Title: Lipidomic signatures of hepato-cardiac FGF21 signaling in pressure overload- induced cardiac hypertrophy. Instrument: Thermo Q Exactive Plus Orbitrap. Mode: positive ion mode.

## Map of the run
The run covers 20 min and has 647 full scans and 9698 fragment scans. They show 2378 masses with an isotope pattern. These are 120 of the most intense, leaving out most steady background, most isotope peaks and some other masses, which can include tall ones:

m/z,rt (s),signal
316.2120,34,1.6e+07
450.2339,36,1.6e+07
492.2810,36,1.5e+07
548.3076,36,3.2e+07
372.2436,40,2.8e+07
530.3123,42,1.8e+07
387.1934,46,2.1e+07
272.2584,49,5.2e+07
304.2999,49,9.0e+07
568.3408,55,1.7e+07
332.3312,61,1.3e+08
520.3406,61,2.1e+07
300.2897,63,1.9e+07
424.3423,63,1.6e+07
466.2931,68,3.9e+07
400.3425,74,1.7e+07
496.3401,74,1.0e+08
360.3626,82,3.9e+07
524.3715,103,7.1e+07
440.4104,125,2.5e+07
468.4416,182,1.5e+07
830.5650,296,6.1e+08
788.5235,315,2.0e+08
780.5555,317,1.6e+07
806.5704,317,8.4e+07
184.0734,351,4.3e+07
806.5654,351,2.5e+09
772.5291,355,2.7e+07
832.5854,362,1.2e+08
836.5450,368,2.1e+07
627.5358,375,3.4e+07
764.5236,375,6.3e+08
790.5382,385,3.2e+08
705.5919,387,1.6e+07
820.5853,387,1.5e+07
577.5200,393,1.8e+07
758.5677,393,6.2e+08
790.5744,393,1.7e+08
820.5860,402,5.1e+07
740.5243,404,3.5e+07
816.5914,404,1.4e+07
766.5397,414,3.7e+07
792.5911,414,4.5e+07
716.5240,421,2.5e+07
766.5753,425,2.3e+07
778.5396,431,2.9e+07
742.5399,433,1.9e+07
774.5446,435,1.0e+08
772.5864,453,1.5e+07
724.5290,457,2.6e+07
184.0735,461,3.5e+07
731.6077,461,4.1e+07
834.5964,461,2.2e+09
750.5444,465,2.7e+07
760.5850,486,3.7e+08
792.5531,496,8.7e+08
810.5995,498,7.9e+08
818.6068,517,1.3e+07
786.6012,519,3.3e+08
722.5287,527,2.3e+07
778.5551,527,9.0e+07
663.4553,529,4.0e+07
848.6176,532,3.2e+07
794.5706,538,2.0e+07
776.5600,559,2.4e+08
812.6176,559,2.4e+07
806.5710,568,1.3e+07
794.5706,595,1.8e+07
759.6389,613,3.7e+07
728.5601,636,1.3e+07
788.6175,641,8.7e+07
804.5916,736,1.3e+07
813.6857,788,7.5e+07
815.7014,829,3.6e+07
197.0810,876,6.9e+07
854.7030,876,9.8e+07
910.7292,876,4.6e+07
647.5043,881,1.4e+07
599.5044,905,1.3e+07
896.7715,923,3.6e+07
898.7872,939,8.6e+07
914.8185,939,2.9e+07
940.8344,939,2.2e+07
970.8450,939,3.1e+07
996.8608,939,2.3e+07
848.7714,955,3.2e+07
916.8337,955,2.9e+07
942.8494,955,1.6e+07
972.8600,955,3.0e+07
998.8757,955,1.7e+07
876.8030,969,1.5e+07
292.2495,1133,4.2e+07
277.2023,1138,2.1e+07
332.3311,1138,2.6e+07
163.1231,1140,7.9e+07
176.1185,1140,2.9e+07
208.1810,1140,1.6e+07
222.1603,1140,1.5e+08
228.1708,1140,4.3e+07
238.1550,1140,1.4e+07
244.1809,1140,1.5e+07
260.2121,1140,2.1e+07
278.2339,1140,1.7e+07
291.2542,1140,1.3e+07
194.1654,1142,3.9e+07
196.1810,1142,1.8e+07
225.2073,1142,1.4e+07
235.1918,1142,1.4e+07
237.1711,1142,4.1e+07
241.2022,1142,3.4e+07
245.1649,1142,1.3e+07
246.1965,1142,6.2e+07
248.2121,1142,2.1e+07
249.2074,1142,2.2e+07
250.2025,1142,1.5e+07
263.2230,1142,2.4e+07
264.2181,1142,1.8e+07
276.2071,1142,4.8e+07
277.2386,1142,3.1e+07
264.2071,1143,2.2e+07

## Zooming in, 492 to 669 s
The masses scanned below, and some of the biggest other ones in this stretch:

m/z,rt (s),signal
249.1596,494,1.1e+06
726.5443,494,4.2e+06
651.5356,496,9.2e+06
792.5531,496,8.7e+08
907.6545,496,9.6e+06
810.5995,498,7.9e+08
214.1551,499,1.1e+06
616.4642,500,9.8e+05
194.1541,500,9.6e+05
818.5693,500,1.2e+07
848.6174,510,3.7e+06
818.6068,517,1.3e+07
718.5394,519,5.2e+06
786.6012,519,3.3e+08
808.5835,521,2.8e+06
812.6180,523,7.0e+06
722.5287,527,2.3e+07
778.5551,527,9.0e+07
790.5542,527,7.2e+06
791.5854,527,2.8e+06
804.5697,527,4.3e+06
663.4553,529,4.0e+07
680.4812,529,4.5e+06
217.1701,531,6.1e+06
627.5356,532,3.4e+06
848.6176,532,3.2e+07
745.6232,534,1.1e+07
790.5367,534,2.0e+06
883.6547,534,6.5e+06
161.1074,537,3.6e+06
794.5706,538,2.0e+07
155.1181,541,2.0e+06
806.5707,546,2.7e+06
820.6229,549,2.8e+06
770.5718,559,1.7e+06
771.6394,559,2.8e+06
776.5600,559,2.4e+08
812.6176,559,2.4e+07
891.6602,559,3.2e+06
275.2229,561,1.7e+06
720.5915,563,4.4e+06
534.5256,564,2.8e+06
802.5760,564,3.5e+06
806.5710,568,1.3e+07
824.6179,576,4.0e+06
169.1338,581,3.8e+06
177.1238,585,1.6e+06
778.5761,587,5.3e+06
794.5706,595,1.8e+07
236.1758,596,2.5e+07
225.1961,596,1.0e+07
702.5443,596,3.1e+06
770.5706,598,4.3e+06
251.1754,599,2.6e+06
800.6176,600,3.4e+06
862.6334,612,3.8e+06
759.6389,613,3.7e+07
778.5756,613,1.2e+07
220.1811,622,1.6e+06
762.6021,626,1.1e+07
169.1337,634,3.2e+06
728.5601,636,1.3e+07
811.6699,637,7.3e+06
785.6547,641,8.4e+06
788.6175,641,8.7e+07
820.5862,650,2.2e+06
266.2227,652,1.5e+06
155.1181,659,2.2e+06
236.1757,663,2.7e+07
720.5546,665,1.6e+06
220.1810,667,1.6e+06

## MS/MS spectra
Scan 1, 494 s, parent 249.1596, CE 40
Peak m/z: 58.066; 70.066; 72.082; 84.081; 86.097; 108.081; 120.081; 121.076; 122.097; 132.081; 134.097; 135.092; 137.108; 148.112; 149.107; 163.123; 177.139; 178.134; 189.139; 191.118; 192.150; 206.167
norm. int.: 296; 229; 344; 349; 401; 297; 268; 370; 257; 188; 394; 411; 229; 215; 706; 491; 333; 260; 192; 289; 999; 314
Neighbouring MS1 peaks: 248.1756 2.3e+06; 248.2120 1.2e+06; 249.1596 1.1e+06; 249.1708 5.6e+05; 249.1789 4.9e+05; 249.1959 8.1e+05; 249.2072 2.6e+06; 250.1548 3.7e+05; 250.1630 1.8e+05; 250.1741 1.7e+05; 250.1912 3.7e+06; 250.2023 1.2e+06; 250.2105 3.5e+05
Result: By mass alone: 137.108 C8H13N2+, 121.076 C7H9N2+, 108.081 C7H10N+, 86.097 C5H12N+, 84.081 C5H10N+, 72.082 C4H10N+, 70.066 C4H8N+. Often a marker: 86.097 (leucine or isoleucine immonium), 84.081 (lysine or pipecolate immonium), 70.066 (proline immonium); isomers are possible. The spectrum may be mixed.

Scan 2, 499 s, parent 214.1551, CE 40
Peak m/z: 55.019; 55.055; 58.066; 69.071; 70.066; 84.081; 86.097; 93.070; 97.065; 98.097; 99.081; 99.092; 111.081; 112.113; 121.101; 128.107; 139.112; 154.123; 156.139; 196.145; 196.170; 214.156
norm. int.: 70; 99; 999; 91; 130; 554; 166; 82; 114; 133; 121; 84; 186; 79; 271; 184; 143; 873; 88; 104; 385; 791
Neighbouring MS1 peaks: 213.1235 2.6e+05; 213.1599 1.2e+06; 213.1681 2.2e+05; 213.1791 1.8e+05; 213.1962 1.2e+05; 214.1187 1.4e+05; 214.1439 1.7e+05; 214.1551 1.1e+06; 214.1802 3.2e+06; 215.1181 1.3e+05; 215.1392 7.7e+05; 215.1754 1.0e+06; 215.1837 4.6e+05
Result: Best ion formula, uncertain: C10H20N3O2+. The spectrum may be mixed.
Annotated peaks:
  m/z 55.019 C3H3O+
  m/z 55.055 C4H7+
  m/z 58.066 C3H8N+
  m/z 69.071 C5H9+
  m/z 70.066 C4H8N+
  m/z 84.081 C5H10N+
  m/z 86.097 C5H12N+
  m/z 93.070 C7H9+
  m/z 97.065 C6H9O+
  m/z 98.097 C6H12N+
  m/z 99.081 C6H11O+
  m/z 99.092 C5H11N2+
  m/z 111.081 C7H11O+
  m/z 112.113 C7H14N+
  m/z 121.101 C9H13+
  m/z 128.107 C7H14NO+
  m/z 139.112 C9H15O+
  m/z 154.123 C9H16NO+
  m/z 156.139 C9H18NO+
  m/z 196.145 C10H18N3O+
  m/z 214.156 C10H20N3O2+ precursor

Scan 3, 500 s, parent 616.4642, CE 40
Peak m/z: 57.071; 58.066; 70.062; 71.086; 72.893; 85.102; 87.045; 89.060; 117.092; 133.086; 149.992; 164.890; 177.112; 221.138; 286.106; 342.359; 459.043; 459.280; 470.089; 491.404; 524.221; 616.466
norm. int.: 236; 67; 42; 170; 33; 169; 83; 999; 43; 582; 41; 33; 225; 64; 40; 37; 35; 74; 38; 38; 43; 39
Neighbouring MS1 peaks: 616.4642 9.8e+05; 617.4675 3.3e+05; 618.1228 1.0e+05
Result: Ion C30H66NO11+, likely [M+NH4]+ of C30H62O11; structure open.
Annotated peaks:
  m/z 57.071 C4H9+
  m/z 71.086 C5H11+
  m/z 85.102 C6H13+
  m/z 87.045 C4H7O2+
  m/z 89.060 C4H9O2+
  m/z 117.092 C6H13O2+
  m/z 133.086 C6H13O3+
  m/z 616.466 C30H66NO11+ precursor
Candidates for C30H62O11 [M+NH4]+, with the chance of each:
  CCCCCCCCCCOCCOCCOCCOCCOCCOCCOCCOCCOCCOCCO 46%
  none of these 54%

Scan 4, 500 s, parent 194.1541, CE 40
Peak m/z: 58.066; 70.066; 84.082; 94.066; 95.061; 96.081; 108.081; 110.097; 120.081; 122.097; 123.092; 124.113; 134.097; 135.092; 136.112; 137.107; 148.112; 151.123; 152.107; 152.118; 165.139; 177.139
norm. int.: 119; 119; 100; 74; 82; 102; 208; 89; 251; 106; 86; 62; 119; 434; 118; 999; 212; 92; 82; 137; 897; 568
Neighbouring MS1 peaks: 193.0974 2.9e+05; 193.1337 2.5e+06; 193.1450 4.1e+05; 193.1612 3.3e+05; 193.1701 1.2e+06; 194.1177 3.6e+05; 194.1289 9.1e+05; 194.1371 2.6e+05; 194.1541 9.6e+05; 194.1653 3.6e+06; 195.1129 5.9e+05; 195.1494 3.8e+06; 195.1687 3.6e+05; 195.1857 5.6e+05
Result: The ion is C12H20NO+. This ion alone may not settle the call. Some main peaks are unassigned, so the spectrum may be mixed. The spectrum may be mixed.

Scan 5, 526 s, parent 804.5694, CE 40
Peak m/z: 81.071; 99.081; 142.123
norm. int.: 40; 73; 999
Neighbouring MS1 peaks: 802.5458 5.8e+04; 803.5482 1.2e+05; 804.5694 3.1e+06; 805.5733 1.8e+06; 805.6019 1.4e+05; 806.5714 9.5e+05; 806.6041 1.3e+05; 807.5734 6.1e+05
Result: Best ion formula, uncertain: C45H84KNO6P+. This ion alone may not settle the call.
Annotated peaks:
  m/z 99.081 C6H11O+
  m/z 142.123 C8H16NO+

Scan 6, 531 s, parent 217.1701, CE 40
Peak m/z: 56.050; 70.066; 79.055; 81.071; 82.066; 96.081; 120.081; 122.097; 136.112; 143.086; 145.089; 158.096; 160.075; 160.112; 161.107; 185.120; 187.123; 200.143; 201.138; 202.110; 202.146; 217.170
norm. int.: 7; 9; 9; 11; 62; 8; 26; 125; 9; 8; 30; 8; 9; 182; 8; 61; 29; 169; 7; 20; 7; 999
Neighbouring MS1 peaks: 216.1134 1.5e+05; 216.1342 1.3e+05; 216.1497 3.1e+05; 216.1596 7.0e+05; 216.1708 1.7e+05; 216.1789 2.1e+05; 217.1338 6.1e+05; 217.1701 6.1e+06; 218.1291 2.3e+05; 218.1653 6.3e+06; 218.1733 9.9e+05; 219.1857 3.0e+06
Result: Ion C14H21N2+, likely [M+H]+ of C14H20N2; structure open.
Annotated peaks:
  m/z 56.050 C3H6N+
  m/z 70.066 C4H8N+
  m/z 79.055 C6H7+
  m/z 81.071 C6H9+
  m/z 82.066 C5H8N+
  m/z 96.081 C6H10N+
  m/z 136.112 C9H14N+
  m/z 143.086 C11H11+
  m/z 145.089 C10H11N+•
  m/z 158.096 C11H12N+
  m/z 160.112 C11H14N+
  m/z 161.107 C10H13N2+
  m/z 217.170 C14H21N2+ precursor

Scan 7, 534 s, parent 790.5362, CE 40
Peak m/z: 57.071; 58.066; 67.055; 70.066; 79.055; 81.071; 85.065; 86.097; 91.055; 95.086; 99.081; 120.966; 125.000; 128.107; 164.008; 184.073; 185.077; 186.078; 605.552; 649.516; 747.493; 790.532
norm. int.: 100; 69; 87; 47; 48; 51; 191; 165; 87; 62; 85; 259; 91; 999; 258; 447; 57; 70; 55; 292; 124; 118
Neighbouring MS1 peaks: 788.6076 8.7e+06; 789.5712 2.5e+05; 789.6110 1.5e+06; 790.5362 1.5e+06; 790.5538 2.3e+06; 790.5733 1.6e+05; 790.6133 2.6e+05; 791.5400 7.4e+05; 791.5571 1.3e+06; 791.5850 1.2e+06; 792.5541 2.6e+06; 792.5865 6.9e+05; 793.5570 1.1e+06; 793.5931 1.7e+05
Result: Best ion formula, uncertain: C45H77NO8P+. A better scan would help confirm this. The spectrum may be mixed.
Annotated peaks:
  m/z 57.071 C4H9+
  m/z 58.066 C3H8N+
  m/z 67.055 C5H7+
  m/z 70.066 C4H8N+
  m/z 79.055 C6H7+
  m/z 81.071 C6H9+
  m/z 85.065 C5H9O+
  m/z 86.097 C5H12N+
  m/z 91.055 C7H7+
  m/z 95.086 C7H11+
  m/z 99.081 C6H11O+
  m/z 125.000 C2H6O4P+
  m/z 128.107 C7H14NO+
  m/z 605.552 C39H73O4+

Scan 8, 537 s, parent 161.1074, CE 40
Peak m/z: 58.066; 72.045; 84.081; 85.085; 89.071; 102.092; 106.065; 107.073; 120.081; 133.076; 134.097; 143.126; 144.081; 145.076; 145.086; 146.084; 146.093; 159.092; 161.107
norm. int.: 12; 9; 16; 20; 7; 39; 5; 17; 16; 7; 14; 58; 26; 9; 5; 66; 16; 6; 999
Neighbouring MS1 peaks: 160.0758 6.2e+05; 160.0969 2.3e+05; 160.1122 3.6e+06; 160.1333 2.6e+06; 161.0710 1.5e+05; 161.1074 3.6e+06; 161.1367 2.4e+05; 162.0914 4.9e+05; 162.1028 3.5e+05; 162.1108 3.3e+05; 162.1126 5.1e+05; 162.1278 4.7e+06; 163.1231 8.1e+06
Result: Best ion formula, uncertain: C10H13N2+. This spectrum alone may not be enough to confirm it.

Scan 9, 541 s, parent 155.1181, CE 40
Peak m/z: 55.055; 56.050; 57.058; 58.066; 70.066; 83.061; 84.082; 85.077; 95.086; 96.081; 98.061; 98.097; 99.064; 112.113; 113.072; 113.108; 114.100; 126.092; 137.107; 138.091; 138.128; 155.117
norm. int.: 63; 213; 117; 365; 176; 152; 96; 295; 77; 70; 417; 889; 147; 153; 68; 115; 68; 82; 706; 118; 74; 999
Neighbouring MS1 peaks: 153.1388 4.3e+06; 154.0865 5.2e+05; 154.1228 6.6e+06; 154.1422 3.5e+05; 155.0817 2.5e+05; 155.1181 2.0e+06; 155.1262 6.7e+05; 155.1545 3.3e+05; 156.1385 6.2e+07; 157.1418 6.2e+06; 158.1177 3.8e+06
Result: Precursor loses NH3 to 138.091, H2O to 137.107, C2H2O to 113.108, HNCO to 112.113. Ranked ion formulas (unconfirmed): C8H15N2O+ 0.91. Under C8H15N2O+: peaks explained: 137.107 C8H13N2+, 126.092 C7H12NO+, 113.108 C6H13N2+, 113.072 C5H9N2O+, 112.113 C7H14N+, 98.097 C6H12N+, 98.061 C5H8NO+, 96.081 C6H10N+, 95.086 C7H11+, 85.077 C4H9N2+, 84.082 C5H10N+, 83.061 C4H7N2+, 70.066 C4H8N+, 58.066 C3H8N+, 56.050 C3H6N+, 55.055 C4H7+.

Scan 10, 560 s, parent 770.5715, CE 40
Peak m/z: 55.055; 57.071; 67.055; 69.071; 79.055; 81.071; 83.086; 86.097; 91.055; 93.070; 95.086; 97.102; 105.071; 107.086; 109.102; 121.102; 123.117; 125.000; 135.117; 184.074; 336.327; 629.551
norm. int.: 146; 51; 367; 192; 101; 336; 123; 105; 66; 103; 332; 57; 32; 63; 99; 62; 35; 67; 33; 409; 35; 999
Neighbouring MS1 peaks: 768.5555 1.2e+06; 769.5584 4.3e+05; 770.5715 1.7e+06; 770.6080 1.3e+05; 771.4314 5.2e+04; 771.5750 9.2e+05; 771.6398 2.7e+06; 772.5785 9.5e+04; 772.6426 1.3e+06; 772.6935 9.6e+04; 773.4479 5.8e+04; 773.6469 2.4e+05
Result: The ion is C43H81NO8P+. Likely class: Glycerophospholipids.
Annotated peaks:
  m/z 55.055 C4H7+
  m/z 57.071 C4H9+
  m/z 67.055 C5H7+
  m/z 69.071 C5H9+
  m/z 79.055 C6H7+
  m/z 81.071 C6H9+
  m/z 83.086 C6H11+
  m/z 86.097 C5H12N+
  m/z 91.055 C7H7+
  m/z 93.070 C7H9+
  m/z 95.086 C7H11+
  m/z 97.102 C7H13+
  m/z 107.086 C8H11+
  m/z 109.102 C8H13+
  m/z 121.102 C9H13+
  m/z 125.000 C2H6O4P+
  m/z 184.074 C5H15NO4P+

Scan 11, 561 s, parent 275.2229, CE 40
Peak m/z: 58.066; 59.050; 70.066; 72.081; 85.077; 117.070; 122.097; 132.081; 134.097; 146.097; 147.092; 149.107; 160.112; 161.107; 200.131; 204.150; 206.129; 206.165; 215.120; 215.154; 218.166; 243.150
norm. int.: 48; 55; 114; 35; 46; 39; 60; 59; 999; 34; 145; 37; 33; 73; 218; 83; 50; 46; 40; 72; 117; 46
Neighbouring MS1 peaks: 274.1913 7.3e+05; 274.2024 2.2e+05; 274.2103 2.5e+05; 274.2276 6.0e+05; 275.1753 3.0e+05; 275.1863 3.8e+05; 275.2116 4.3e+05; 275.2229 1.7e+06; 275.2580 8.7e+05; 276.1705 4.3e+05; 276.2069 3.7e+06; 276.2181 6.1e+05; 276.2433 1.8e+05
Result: Ranked ion formulas (unconfirmed): C16H27N4+ 0.71. If right, neutral C16H26N4, [M+H]+. Under C16H27N4+: assigned ions: 218.166 C13H20N3+, 204.150 C12H18N3+, 147.092 C9H11N2+, 132.081 C9H10N+, 85.077 C4H9N2+, 70.066 C4H8N+, 58.066 C3H8N+. The spectrum may be mixed.

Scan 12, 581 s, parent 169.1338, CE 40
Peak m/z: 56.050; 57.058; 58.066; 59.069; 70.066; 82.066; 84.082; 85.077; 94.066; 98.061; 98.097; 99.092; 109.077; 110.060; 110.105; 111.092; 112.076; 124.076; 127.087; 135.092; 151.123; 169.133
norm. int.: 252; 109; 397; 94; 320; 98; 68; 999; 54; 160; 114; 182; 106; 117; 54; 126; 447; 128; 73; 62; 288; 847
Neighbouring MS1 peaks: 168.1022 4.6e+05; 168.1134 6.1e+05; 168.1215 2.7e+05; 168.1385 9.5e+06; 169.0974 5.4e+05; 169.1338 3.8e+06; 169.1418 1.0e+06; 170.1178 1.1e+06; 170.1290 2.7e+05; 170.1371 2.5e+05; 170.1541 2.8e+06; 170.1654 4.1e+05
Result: Precursor loses H2O to 151.123, C2H7N to 124.076, C3H9N to 110.060. By mass alone: 124.076 C7H10NO+, 112.076 C6H10NO+, 111.092 C6H11N2+, 110.060 C6H8NO+, 109.077 C6H9N2+, 99.092 C5H11N2+, 98.097 C6H12N+, 98.061 C5H8NO+, 94.066 C6H8N+, 85.077 C4H9N2+, 84.082 C5H10N+, 82.066 C5H8N+, 70.066 C4H8N+. Often a marker: 70.066 (proline immonium); isomers are possible.

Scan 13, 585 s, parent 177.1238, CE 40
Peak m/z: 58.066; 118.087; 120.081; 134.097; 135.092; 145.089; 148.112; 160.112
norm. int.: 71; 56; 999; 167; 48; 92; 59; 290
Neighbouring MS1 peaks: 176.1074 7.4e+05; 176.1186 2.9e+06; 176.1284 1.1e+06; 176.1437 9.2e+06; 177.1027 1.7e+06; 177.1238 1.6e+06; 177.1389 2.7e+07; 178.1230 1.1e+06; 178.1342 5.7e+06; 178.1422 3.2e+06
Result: By mass alone: 118.087 C5H12NO2+. The spectrum may be mixed.

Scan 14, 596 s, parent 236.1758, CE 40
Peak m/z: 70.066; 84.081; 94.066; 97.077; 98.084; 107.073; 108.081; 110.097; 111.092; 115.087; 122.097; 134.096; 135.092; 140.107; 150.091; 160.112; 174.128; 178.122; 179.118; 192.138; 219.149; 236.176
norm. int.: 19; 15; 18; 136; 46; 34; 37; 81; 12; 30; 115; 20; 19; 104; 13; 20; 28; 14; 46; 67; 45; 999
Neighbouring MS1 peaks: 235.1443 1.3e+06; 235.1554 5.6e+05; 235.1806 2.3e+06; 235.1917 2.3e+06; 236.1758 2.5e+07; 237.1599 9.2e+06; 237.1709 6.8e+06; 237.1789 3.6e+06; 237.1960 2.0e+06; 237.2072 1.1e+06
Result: Precursor loses NH3 to 219.149. By mass alone: 115.087 C5H11N2O+, 111.092 C6H11N2+, 110.097 C7H12N+, 108.081 C7H10N+, 97.077 C5H9N2+, 94.066 C6H8N+, 84.081 C5H10N+, 70.066 C4H8N+.

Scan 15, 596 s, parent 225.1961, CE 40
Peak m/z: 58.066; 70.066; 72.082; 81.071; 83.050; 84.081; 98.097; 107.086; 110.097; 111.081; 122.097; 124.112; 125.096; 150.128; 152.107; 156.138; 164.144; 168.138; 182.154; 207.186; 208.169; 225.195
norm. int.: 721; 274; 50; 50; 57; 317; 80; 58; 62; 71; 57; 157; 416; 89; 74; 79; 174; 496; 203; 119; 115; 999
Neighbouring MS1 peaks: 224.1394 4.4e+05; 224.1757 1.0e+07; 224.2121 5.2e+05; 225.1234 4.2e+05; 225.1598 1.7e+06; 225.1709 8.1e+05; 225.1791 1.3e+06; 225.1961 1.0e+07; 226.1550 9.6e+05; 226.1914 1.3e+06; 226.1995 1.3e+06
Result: Precursor loses H2O to 207.186. By mass alone: 125.096 C8H13O+, 124.112 C8H14N+, 111.081 C7H11O+, 110.097 C7H12N+, 107.086 C8H11+, 98.097 C6H12N+, 84.081 C5H10N+, 83.050 C5H7O+, 81.071 C6H9+, 72.082 C4H10N+, 70.066 C4H8N+. Often a marker: 84.081 (lysine or pipecolate immonium), 70.066 (proline immonium); isomers are possible.

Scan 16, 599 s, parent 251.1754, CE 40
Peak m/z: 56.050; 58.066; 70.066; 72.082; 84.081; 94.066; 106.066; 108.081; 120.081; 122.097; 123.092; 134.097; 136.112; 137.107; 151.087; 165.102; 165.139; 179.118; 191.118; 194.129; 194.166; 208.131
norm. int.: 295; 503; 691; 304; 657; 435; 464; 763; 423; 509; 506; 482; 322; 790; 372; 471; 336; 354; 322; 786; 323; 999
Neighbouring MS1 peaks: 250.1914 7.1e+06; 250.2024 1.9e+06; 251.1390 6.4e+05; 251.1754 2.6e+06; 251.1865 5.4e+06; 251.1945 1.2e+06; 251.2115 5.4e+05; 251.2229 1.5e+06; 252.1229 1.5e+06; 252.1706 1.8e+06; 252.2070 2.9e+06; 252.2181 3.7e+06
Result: By mass alone: 136.112 C9H14N+, 123.092 C7H11N2+, 108.081 C7H10N+, 106.066 C7H8N+, 94.066 C6H8N+, 84.081 C5H10N+, 72.082 C4H10N+, 70.066 C4H8N+. Often a marker: 84.081 (lysine or pipecolate immonium), 70.066 (proline immonium); isomers are possible. The spectrum may be mixed.

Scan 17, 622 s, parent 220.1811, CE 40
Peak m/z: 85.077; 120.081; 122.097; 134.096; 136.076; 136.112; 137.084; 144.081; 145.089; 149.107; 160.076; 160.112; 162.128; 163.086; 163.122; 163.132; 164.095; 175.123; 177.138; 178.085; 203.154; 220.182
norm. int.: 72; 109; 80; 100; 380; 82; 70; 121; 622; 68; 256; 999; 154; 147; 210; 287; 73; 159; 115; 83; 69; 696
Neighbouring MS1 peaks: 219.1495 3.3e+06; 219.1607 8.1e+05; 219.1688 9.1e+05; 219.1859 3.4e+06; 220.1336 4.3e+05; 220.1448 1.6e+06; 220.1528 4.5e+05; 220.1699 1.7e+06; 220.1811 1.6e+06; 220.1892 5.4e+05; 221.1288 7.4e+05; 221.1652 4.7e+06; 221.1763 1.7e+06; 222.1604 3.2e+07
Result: The ion is C13H22N3+. This ion alone may not settle the call. The spectrum may be mixed.

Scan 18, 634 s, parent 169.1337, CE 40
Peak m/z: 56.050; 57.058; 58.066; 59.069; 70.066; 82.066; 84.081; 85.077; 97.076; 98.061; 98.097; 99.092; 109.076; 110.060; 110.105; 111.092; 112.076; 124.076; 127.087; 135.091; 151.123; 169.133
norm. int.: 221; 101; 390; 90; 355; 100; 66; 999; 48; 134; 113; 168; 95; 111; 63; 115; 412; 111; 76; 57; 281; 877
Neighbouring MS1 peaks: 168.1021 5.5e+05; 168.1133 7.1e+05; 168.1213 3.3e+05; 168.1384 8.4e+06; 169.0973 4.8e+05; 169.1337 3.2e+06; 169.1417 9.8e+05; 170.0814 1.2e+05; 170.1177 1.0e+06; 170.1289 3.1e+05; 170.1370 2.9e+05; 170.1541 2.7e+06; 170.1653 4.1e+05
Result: Precursor loses H2O to 151.123, C2H7N to 124.076, C3H9N to 110.060. By mass alone: 124.076 C7H10NO+, 112.076 C6H10NO+, 111.092 C6H11N2+, 110.060 C6H8NO+, 109.076 C6H9N2+, 99.092 C5H11N2+, 98.097 C6H12N+, 98.061 C5H8NO+, 85.077 C4H9N2+, 84.081 C5H10N+, 82.066 C5H8N+, 70.066 C4H8N+. Often a marker: 70.066 (proline immonium); isomers are possible.

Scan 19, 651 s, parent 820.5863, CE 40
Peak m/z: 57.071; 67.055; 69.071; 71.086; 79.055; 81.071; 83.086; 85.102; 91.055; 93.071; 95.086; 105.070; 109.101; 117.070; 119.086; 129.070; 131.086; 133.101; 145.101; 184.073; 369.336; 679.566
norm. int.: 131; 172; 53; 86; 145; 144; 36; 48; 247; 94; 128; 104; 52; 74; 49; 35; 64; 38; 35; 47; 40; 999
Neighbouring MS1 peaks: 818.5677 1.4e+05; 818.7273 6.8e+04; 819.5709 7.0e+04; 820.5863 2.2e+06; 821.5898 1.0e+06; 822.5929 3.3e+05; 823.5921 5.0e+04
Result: Fragments are those of a phosphatidylethanolamine. Mass fits PE 42:6, C47H82NO8P, as [M+H]+.
Annotated peaks:
  m/z 57.071 C4H9+
  m/z 67.055 C5H7+
  m/z 69.071 C5H9+
  m/z 71.086 C5H11+
  m/z 79.055 C6H7+
  m/z 81.071 C6H9+
  m/z 85.102 C6H13+
  m/z 91.055 C7H7+
  m/z 93.071 C7H9+
  m/z 95.086 C7H11+
  m/z 105.070 C8H9+
  m/z 109.101 C8H13+
  m/z 117.070 C9H9+
  m/z 119.086 C9H11+
  m/z 131.086 C10H11+

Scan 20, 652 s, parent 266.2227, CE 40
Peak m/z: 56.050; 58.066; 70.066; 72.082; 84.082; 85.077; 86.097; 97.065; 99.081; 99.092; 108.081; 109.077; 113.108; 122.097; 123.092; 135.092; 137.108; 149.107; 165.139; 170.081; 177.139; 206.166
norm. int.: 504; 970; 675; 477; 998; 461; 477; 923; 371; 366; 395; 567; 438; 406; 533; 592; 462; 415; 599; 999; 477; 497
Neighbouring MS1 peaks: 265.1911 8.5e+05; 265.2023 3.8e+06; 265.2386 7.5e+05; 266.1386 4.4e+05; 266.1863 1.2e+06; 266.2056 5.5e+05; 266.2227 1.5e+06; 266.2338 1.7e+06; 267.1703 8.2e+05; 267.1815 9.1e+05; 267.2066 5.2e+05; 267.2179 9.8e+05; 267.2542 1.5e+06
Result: By mass alone: 137.108 C8H13N2+, 123.092 C7H11N2+, 113.108 C6H13N2+, 109.077 C6H9N2+, 108.081 C7H10N+, 99.092 C5H11N2+, 99.081 C6H11O+, 97.065 C6H9O+, 86.097 C5H12N+, 85.077 C4H9N2+, 84.082 C5H10N+, 72.082 C4H10N+, 70.066 C4H8N+. Often a marker: 86.097 (leucine or isoleucine immonium), 84.082 (lysine or pipecolate immonium), 70.066 (proline immonium); isomers are possible. The spectrum may be mixed.

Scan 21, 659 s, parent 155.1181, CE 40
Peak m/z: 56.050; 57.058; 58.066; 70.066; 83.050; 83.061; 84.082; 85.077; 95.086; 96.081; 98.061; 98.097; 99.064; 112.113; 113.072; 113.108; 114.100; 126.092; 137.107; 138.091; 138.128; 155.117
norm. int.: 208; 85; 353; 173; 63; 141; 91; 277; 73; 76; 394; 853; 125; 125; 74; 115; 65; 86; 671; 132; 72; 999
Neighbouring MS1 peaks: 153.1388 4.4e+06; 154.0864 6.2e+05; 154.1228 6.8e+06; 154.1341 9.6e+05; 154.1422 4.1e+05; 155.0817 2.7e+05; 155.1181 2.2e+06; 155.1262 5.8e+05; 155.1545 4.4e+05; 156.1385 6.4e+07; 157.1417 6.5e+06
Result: Ion C8H15N2O+, likely [M+H]+ of C8H14N2O; structure open.
Annotated peaks:
  m/z 56.050 C3H6N+
  m/z 58.066 C3H8N+
  m/z 70.066 C4H8N+
  m/z 83.050 C5H7O+
  m/z 83.061 C4H7N2+
  m/z 84.082 C5H10N+
  m/z 85.077 C4H9N2+
  m/z 95.086 C7H11+
  m/z 96.081 C6H10N+
  m/z 98.061 C5H8NO+
  m/z 98.097 C6H12N+
  m/z 112.113 C7H14N+
  m/z 113.072 C5H9N2O+
  m/z 113.108 C6H13N2+
  m/z 126.092 C7H12NO+
  m/z 137.107 C8H13N2+
  m/z 155.117 C8H15N2O+ precursor

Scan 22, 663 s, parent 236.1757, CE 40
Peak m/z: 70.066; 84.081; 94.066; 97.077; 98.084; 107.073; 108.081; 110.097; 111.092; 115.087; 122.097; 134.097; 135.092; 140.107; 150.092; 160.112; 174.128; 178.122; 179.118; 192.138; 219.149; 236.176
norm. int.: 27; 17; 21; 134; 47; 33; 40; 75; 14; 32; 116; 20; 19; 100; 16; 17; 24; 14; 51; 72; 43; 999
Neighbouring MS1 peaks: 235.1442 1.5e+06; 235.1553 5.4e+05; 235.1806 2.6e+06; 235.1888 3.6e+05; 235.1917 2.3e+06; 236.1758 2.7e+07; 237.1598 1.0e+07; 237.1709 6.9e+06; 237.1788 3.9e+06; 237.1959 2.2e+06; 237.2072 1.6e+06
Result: Best ion formula, uncertain: C13H22N3O+. This ion alone may not settle the call.
Annotated peaks:
  m/z 70.066 C4H8N+
  m/z 84.081 C5H10N+
  m/z 94.066 C6H8N+
  m/z 97.077 C5H9N2+
  m/z 107.073 C7H9N+•
  m/z 108.081 C7H10N+
  m/z 110.097 C7H12N+
  m/z 111.092 C6H11N2+
  m/z 115.087 C5H11N2O+
  m/z 140.107 C8H14NO+
  m/z 150.092 C9H12NO+
  m/z 174.128 C12H16N+
  m/z 236.176 C13H22N3O+ precursor

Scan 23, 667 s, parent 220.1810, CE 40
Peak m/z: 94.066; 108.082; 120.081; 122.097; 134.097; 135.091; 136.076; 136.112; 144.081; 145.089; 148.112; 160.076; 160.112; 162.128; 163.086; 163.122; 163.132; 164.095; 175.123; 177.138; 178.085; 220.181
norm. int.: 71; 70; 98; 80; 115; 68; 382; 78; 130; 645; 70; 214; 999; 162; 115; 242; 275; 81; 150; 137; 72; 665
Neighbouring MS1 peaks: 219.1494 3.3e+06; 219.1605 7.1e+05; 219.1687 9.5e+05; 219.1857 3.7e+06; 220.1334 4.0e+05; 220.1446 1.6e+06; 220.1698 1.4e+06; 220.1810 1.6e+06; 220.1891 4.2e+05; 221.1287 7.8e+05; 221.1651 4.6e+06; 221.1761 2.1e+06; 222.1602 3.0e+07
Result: The ion is C13H22N3+. This ion alone may not settle the call. The spectrum may be mixed.

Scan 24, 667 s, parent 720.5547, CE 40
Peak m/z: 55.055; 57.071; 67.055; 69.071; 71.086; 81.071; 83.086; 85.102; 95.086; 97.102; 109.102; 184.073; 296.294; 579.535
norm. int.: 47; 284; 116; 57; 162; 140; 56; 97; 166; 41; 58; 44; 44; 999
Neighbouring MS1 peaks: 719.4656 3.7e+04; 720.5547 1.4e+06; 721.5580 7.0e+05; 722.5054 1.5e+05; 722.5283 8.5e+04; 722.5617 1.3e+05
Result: phosphatidylethanolamine; PE 34:0; C39H78NO8P; [M+H]+.
Annotated peaks:
  m/z 55.055 C4H7+
  m/z 57.071 C4H9+
  m/z 67.055 C5H7+
  m/z 69.071 C5H9+
  m/z 71.086 C5H11+
  m/z 81.071 C6H9+
  m/z 83.086 C6H11+
  m/z 85.102 C6H13+
  m/z 95.086 C7H11+
  m/z 97.102 C7H13+
  m/z 109.102 C8H13+

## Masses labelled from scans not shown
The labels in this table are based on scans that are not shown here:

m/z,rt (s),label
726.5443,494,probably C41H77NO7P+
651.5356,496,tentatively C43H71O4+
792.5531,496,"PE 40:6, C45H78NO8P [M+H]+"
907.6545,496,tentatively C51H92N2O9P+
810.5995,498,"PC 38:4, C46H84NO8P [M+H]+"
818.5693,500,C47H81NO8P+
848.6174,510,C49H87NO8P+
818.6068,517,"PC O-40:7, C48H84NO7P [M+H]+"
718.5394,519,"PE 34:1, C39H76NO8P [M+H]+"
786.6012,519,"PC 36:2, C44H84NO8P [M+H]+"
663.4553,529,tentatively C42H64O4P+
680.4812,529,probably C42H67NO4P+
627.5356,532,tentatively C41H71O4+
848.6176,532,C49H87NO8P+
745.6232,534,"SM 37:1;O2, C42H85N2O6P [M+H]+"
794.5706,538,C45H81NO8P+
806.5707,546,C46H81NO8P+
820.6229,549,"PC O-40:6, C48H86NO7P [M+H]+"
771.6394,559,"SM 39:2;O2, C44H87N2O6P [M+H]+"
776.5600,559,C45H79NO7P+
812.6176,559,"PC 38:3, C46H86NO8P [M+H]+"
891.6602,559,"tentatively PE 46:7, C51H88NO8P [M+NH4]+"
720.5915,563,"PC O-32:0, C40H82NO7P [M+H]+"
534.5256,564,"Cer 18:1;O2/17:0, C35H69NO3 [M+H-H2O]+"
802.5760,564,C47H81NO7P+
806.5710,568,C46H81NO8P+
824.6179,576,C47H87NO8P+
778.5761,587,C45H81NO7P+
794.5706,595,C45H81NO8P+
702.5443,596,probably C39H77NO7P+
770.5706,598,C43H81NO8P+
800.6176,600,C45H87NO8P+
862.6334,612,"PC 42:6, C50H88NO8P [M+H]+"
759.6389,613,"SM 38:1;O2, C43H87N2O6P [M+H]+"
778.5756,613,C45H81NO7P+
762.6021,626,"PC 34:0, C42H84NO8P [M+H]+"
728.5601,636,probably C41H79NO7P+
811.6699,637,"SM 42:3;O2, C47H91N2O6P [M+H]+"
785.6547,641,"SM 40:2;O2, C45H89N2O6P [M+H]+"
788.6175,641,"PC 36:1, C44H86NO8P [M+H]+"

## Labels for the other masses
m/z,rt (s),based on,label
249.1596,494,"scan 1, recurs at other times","unknown (perhaps background, or a peak's tail)"
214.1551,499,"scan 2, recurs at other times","tentatively C10H20N3O2+ (the spectrum may be mixed) (perhaps background, or a peak's tail)"
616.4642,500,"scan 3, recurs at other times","probably C30H62O11 [M+NH4]+ (perhaps background, or a peak's tail)"
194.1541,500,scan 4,probably C12H20NO+ (the spectrum may be mixed)
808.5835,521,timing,probably [M+Na]+ of the molecule that gives 786.6012 (PC 36:2)
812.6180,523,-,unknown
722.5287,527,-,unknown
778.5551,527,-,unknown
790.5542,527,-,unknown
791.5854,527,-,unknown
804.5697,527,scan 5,tentatively C45H84KNO6P+
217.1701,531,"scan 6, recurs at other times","probably C14H20N2 [M+H]+ (perhaps background, or a peak's tail)"
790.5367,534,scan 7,tentatively C45H77NO8P+ (the spectrum may be mixed)
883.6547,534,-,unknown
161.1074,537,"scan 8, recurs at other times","tentatively C10H13N2+ (perhaps background, or a peak's tail)"
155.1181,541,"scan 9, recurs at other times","unknown (perhaps background, or a peak's tail)"
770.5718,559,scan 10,C43H81NO8P+
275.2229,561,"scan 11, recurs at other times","unknown (perhaps background, or a peak's tail)"
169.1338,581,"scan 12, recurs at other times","unknown (perhaps background, or a peak's tail)"
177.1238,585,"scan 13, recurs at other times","unknown (perhaps background, or a peak's tail)"
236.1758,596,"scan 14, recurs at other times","unknown (perhaps background, or a peak's tail)"
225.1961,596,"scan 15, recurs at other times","unknown (perhaps background, or a peak's tail)"
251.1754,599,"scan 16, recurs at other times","unknown (perhaps background, or a peak's tail)"
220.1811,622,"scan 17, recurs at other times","probably C13H22N3+ (the spectrum may be mixed) (perhaps background, or a peak's tail)"
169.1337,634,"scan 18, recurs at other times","unknown (perhaps background, or a peak's tail)"
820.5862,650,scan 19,"PE 42:6, C47H82NO8P [M+H]+"
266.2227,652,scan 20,unknown
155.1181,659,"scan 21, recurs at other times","probably C8H14N2O [M+H]+ (perhaps background, or a peak's tail)"
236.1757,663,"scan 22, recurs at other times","tentatively C13H22N3O+ (perhaps background, or a peak's tail)"
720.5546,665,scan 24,"PE 34:0, C39H78NO8P [M+H]+"
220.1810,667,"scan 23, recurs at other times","probably C13H22N3+ (the spectrum may be mixed) (perhaps background, or a peak's tail)"

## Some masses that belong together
- At 519 s, 2 masses probably come from one molecule, PC 36:2 (C44H84NO8P): 786.6012 [M+H]+ and 808.5835 [M+Na]+.